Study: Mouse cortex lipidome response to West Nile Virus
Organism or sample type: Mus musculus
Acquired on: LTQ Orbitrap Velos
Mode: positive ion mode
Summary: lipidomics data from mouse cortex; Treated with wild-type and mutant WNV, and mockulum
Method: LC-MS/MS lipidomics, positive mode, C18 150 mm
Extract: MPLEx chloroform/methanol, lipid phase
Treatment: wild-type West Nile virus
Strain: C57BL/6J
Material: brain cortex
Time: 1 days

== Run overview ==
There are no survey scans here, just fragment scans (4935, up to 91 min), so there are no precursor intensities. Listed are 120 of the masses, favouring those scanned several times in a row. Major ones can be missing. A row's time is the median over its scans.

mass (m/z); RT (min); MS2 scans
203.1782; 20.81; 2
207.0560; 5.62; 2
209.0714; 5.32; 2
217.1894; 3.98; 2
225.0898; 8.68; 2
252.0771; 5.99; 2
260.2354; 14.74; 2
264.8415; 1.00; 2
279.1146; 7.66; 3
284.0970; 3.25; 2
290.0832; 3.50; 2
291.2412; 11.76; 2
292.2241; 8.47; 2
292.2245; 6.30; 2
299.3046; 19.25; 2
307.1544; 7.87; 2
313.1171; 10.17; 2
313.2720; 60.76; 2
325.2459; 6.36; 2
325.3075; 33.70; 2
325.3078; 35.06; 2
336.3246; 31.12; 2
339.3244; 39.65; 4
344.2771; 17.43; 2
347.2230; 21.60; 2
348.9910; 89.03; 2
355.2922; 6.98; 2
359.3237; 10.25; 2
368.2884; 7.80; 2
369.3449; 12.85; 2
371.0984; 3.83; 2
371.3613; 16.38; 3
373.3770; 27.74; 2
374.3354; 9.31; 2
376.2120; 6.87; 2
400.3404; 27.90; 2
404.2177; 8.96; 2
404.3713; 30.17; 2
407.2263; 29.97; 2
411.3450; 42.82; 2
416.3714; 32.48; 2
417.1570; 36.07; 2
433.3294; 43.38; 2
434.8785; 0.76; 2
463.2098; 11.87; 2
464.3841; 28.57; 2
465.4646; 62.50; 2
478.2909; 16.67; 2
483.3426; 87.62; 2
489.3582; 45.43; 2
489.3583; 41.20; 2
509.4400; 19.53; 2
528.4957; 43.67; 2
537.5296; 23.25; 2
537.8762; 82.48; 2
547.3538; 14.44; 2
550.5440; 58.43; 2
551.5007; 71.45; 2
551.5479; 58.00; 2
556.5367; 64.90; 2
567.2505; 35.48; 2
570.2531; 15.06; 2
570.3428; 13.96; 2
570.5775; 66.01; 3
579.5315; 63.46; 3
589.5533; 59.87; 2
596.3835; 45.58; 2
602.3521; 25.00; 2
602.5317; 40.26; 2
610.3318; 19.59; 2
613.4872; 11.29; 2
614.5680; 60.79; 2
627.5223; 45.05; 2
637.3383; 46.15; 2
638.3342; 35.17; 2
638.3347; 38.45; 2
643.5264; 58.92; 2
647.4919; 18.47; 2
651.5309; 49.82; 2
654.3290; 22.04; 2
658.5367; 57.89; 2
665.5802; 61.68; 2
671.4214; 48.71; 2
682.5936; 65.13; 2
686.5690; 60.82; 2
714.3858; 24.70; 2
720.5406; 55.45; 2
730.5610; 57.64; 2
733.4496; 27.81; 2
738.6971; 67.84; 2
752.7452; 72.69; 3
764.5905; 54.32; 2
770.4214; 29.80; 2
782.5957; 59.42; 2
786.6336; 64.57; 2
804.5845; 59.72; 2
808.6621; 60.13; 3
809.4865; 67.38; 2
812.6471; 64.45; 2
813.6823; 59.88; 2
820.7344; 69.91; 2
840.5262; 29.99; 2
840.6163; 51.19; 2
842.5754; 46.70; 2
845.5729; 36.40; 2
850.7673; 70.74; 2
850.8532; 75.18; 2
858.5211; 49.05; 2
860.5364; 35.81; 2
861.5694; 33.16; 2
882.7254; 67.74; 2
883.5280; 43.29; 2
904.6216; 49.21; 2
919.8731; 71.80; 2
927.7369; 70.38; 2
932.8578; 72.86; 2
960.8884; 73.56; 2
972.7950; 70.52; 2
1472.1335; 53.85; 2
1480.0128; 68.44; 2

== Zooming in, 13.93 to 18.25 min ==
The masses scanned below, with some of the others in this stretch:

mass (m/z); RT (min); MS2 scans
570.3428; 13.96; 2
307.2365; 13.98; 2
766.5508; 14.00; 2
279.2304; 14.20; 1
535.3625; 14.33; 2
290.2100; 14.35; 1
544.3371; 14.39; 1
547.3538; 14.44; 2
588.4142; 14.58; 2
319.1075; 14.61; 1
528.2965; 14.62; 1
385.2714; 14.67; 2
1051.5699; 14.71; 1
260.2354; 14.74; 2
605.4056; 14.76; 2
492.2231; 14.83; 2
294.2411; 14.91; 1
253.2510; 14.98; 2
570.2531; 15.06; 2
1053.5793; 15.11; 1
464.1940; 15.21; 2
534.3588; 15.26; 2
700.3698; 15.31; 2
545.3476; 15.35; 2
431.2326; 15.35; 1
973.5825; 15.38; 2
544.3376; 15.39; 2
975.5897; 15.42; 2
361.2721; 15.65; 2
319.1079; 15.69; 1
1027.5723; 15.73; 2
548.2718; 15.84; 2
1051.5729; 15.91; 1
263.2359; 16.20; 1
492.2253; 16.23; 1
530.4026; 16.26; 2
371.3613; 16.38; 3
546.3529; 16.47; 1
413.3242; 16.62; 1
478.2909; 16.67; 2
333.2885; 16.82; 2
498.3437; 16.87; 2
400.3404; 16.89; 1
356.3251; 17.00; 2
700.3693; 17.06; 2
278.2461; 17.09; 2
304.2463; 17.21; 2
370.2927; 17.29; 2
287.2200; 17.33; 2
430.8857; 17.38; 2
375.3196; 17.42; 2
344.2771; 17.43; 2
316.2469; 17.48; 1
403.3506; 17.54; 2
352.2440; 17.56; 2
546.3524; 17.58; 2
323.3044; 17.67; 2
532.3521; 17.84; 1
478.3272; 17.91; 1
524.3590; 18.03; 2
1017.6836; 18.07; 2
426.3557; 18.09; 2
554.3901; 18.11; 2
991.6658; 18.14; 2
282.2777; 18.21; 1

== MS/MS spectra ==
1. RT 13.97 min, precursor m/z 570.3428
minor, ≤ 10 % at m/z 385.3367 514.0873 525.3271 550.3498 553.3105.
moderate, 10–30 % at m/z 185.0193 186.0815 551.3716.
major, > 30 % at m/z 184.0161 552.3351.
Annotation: Neutral losses: H2O to 552.3351.

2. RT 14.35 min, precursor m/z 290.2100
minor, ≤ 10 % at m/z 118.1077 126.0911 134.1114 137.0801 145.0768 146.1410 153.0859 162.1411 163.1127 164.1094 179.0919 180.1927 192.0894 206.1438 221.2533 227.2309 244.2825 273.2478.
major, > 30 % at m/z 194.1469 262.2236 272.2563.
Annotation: Composition C18H28NO2+; not identified further. This scan alone may not settle the call. Some main peaks are unassigned, so the spectrum may be mixed.

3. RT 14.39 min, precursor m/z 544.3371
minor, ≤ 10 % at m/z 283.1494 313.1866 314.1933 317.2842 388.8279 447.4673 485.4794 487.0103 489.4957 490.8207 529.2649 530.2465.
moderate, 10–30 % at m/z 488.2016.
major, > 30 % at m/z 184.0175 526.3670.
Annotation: Ion formula probably C28H51NO7P+. This scan alone may not settle the call.

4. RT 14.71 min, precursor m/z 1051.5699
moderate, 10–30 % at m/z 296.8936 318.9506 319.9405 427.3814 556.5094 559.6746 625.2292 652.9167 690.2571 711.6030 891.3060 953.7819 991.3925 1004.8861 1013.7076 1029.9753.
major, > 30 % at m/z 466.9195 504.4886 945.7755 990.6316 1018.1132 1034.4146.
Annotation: Ion formula probably C50H87N2O21+. This scan alone may not settle the call.

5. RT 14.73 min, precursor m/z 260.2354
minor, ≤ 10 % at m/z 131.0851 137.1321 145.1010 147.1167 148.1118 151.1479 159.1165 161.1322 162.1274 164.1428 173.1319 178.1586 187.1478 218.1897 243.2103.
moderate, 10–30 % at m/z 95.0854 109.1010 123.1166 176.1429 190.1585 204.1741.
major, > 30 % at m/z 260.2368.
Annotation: Tentatively octadeca-9,12,15-trienenitrile, CCC=CCC=CCC=CCCCCCCCC#N or a related isomer (C18H29N, [M+H]+). (p = 0.53).
Annotated peaks:
95.0854 = C7H11+
109.1010 = C8H13+
123.1166 = C9H15+
131.0851 = C10H11+
137.1321 = C10H17+
145.1010 = C11H13+
147.1167 = C11H15+
148.1118 = C10H14N+
151.1479 = C11H19+
159.1165 = C12H15+
161.1322 = C12H17+
162.1274 = C11H16N+
164.1428 = C11H18N+
173.1319 = C13H17+
176.1429 = C12H18N+
178.1586 = C12H20N+
187.1478 = C14H19+
190.1585 = C13H20N+
204.1741 = C14H22N+
218.1897 = C15H24N+
243.2103 = C18H27+
260.2368 = precursor

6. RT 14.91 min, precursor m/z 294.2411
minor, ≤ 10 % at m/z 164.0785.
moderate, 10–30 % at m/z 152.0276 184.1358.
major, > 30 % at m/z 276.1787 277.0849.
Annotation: Ion formula probably C18H32NO2+. Some main peaks are unassigned, so the spectrum may be mixed.

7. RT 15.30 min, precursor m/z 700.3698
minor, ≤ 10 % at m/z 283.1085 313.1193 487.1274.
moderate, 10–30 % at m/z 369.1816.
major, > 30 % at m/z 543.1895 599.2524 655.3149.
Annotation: Neutral losses: C2H7N to 655.3149. Tentative formulas, best first: C29H59NNaO16+, score 0.09.

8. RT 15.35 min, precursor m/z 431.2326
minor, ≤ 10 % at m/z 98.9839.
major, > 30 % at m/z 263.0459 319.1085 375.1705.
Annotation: Ion formula probably C25H36O4P+. May be an in-source fragment. (p = 0.82).
Annotated peaks:
98.9839 = H4O4P+
263.0459 = C13H12O4P+
319.1085 = C17H20O4P+
375.1705 = C21H28O4P+

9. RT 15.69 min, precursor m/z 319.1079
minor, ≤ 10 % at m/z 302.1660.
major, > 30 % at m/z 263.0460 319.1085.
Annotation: Neutral losses: C4H8 to 263.0460. Tentative formulas, best first: C17H20O4P+, score 0.48; C18H20ClO3+, score 0.19.

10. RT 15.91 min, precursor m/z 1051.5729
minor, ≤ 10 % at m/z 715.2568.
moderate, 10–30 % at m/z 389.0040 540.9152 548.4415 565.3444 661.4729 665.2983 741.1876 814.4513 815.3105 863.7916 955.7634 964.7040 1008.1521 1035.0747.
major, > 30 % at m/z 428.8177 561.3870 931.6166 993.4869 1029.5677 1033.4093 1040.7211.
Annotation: Composition C54H89N2O14P2+; not identified further. Another ion of the same compound would help confirm this. Some main peaks are unassigned, so the spectrum may be mixed.

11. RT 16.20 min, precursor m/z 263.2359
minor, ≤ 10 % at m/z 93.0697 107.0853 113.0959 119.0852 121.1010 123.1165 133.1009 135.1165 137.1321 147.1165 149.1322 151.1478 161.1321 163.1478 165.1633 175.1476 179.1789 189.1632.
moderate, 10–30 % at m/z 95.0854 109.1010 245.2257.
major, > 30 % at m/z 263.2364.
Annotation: Composition C18H31O+; not identified further. (p = 1.00). Class: Fatty Acyls.
Annotated peaks:
93.0697 = C7H9+
95.0854 = C7H11+
107.0853 = C8H11+
109.1010 = C8H13+
113.0959 = C7H13O+
119.0852 = C9H11+
121.1010 = C9H13+
123.1165 = C9H15+
133.1009 = C10H13+
135.1165 = C10H15+
137.1321 = C10H17+
147.1165 = C11H15+
149.1322 = C11H17+
151.1478 = C11H19+
161.1321 = C12H17+
163.1478 = C12H19+
165.1633 = C12H21+
175.1476 = C13H19+
179.1789 = C13H23+
189.1632 = C14H21+
245.2257 = C18H29+
263.2364 = precursor

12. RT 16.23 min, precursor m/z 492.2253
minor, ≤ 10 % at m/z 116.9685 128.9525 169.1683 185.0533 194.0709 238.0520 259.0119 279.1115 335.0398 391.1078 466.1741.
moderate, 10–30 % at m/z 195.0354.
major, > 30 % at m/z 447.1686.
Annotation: Neutral losses: C2H7N to 447.1686. Tentative formulas, best first: C22H40NO7P2+, score 0.15.

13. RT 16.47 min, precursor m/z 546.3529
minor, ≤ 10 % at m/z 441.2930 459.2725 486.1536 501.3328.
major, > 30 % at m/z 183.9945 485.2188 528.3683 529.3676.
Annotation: Composition C28H53NO7P+; not identified further. This scan alone may not settle the call. Some main peaks are unassigned, so the spectrum may be mixed.

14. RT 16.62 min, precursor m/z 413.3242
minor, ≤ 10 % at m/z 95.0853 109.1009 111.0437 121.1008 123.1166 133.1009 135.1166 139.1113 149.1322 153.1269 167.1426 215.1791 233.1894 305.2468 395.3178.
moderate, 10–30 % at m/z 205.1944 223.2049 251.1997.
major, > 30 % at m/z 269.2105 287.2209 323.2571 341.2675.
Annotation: Ion formula probably C24H45O5+. (p = 0.81).
Annotated peaks:
95.0853 = C7H11+
109.1009 = C8H13+
121.1008 = C9H13+
123.1166 = C9H15+
135.1166 = C10H15+
149.1322 = C11H17+
153.1269 = C10H17O+
167.1426 = C11H19O+
205.1944 = C15H25+
215.1791 = C16H23+
223.2049 = C15H27O+
251.1997 = C16H27O2+
269.2105 = C16H29O3+
287.2209 = C16H31O4+
323.2571 = C20H35O3+
341.2675 = C20H37O4+

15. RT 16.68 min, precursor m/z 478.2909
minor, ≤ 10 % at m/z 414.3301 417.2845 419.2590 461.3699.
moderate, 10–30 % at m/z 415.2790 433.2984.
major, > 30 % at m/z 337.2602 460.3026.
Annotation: Composition C23H45NO7P+; not identified further. This scan alone may not settle the call. Some main peaks are unassigned, so the spectrum may be mixed.

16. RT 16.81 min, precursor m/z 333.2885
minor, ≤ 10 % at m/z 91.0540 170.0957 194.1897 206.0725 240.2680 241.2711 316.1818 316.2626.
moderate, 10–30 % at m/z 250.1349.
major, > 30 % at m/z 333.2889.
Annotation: Neutral losses: NH3 to 316.2626. Low-mass fragments fit 91.0540 C7H7+.

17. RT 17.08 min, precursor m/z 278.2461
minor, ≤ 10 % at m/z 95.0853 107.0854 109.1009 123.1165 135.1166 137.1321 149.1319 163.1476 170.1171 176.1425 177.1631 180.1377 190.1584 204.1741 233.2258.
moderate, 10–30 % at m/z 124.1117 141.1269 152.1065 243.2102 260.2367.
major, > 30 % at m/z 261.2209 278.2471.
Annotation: A weak lead: FA 18:3 amide, C18H31NO, [M+H]+. (p = 0.56).
Annotated peaks:
95.0853 = C7H11+
107.0854 = C8H11+
109.1009 = C8H13+
123.1165 = C9H15+
124.1117 = C8H14N+
135.1166 = C10H15+
137.1321 = C10H17+
141.1269 = C9H17O+
149.1319 = C11H17+
152.1065 = C9H14NO+
163.1476 = C12H19+
176.1425 = C12H18N+
177.1631 = C13H21+
180.1377 = C11H18NO+
190.1584 = C13H20N+
204.1741 = C14H22N+
233.2258 = C17H29+
243.2102 = C18H27+
260.2367 = C18H30N+
261.2209 = C18H29O+
278.2471 = precursor

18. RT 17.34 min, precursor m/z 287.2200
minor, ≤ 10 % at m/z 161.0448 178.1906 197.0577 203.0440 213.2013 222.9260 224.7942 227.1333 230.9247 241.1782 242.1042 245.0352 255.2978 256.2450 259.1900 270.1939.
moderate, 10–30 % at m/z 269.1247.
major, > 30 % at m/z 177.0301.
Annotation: Ion formula probably C16H31O4+. Some main peaks are unassigned, so the spectrum may be mixed.

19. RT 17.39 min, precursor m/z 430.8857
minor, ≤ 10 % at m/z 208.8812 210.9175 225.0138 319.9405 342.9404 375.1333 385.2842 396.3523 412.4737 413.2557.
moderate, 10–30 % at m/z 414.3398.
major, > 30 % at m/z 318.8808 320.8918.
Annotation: Likely inorganic or metal-containing ion. This scan alone may not settle the call. (p = 0.78)

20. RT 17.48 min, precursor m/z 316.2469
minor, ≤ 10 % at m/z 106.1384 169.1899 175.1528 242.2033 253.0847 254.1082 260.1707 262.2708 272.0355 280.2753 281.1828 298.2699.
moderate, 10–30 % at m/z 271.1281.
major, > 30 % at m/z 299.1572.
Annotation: Ion formula probably C17H34NO4+. Another ion of the same compound would help confirm this. Some main peaks are unassigned, so the spectrum may be mixed.

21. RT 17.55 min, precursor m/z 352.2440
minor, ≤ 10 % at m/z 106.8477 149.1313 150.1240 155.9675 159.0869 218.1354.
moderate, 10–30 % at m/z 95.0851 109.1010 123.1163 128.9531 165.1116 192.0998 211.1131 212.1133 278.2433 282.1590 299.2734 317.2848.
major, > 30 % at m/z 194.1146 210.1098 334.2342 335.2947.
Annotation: Neutral losses: H2O to 334.2342. Low-mass fragments fit 123.1163 C9H15+, 109.1010 C8H13+, 95.0851 C7H11+.

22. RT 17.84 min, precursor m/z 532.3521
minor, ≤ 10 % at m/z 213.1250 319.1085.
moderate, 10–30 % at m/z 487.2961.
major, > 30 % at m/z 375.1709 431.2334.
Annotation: Neutral losses: C2H7N to 487.2961. Tentative formulas, best first: C31H51NO4P+, score 0.37.

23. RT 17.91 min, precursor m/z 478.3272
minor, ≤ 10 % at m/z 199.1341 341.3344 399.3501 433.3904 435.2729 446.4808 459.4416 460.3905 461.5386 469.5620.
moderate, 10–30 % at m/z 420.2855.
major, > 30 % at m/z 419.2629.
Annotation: Composition C24H49NO6P+; not identified further. This scan alone may not settle the call.

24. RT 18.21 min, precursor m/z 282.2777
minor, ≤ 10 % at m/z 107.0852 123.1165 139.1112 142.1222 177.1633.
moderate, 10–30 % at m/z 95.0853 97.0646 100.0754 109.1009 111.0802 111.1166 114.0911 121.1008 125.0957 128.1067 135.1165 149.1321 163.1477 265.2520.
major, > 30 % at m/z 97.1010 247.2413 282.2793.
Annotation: A weak lead: FA 18:1 amide, C18H35NO, [M+H]+. (p = 0.53).
Annotated peaks:
95.0853 = C7H11+
97.0646 = C6H9O+
97.1010 = C7H13+
100.0754 = C5H10NO+
107.0852 = C8H11+
109.1009 = C8H13+
111.0802 = C7H11O+
111.1166 = C8H15+
114.0911 = C6H12NO+
121.1008 = C9H13+
123.1165 = C9H15+
125.0957 = C8H13O+
128.1067 = C7H14NO+
135.1165 = C10H15+
139.1112 = C9H15O+
142.1222 = C8H16NO+
149.1321 = C11H17+
247.2413 = C18H31+
265.2520 = C18H33O+
282.2793 = precursor

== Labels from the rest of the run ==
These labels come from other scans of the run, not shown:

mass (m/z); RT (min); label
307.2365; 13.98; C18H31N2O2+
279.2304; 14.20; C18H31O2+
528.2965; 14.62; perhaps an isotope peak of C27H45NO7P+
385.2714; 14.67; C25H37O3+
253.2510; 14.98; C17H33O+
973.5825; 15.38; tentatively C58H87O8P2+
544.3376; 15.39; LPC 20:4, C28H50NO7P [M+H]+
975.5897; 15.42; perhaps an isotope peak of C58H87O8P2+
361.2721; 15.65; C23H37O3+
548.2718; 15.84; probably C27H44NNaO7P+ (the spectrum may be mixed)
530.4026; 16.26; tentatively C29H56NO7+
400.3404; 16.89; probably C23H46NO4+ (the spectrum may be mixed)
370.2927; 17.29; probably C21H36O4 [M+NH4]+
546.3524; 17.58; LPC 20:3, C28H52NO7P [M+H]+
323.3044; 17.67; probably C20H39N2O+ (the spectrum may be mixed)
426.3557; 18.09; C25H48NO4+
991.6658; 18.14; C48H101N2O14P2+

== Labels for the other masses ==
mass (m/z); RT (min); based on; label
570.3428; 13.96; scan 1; unknown
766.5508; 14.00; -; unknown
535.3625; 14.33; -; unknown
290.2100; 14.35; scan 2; probably C18H28NO2+ (the spectrum may be mixed)
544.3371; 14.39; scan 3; tentatively C28H51NO7P+
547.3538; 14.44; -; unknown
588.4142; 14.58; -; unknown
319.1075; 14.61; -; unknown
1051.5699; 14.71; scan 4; tentatively C50H87N2O21+
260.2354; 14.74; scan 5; tentatively octadeca-9,12,15-trienenitrile or an isomer, C18H29N [M+H]+
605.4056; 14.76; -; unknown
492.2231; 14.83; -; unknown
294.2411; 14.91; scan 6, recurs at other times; tentatively C18H32NO2+ (the spectrum may be mixed) (perhaps background, or a peak's tail)
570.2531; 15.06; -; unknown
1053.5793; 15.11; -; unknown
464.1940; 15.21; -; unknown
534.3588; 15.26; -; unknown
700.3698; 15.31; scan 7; unknown
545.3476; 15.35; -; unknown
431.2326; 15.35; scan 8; tentatively C25H36O4P+
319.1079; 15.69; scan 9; unknown
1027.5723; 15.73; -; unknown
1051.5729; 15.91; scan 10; probably C54H89N2O14P2+ (the spectrum may be mixed)
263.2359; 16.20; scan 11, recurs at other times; C18H31O+ (perhaps background, or a peak's tail)
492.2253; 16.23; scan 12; unknown
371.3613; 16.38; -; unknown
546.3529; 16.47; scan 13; probably C28H53NO7P+ (the spectrum may be mixed)
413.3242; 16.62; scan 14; tentatively C24H45O5+
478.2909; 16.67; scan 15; probably C23H45NO7P+ (the spectrum may be mixed)
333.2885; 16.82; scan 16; unknown
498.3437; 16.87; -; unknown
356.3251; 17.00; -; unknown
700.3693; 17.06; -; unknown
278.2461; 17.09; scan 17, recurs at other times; tentatively FA 18:3 amide, C18H31NO [M+H]+ (perhaps background, or a peak's tail)
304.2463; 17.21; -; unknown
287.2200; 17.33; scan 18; tentatively C16H31O4+ (the spectrum may be mixed)
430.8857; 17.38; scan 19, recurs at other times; probably an inorganic or metal-containing ion (perhaps background, or a peak's tail)
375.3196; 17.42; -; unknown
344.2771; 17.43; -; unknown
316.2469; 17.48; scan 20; tentatively C17H34NO4+ (the spectrum may be mixed)
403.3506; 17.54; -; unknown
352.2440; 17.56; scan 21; unknown
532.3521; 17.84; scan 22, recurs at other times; unknown (perhaps background, or a peak's tail)
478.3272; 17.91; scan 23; probably C24H49NO6P+
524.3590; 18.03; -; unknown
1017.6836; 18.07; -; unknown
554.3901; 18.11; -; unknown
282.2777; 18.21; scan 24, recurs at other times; tentatively FA 18:1 amide, C18H35NO [M+H]+, usually a lab contaminant (perhaps background, or a peak's tail)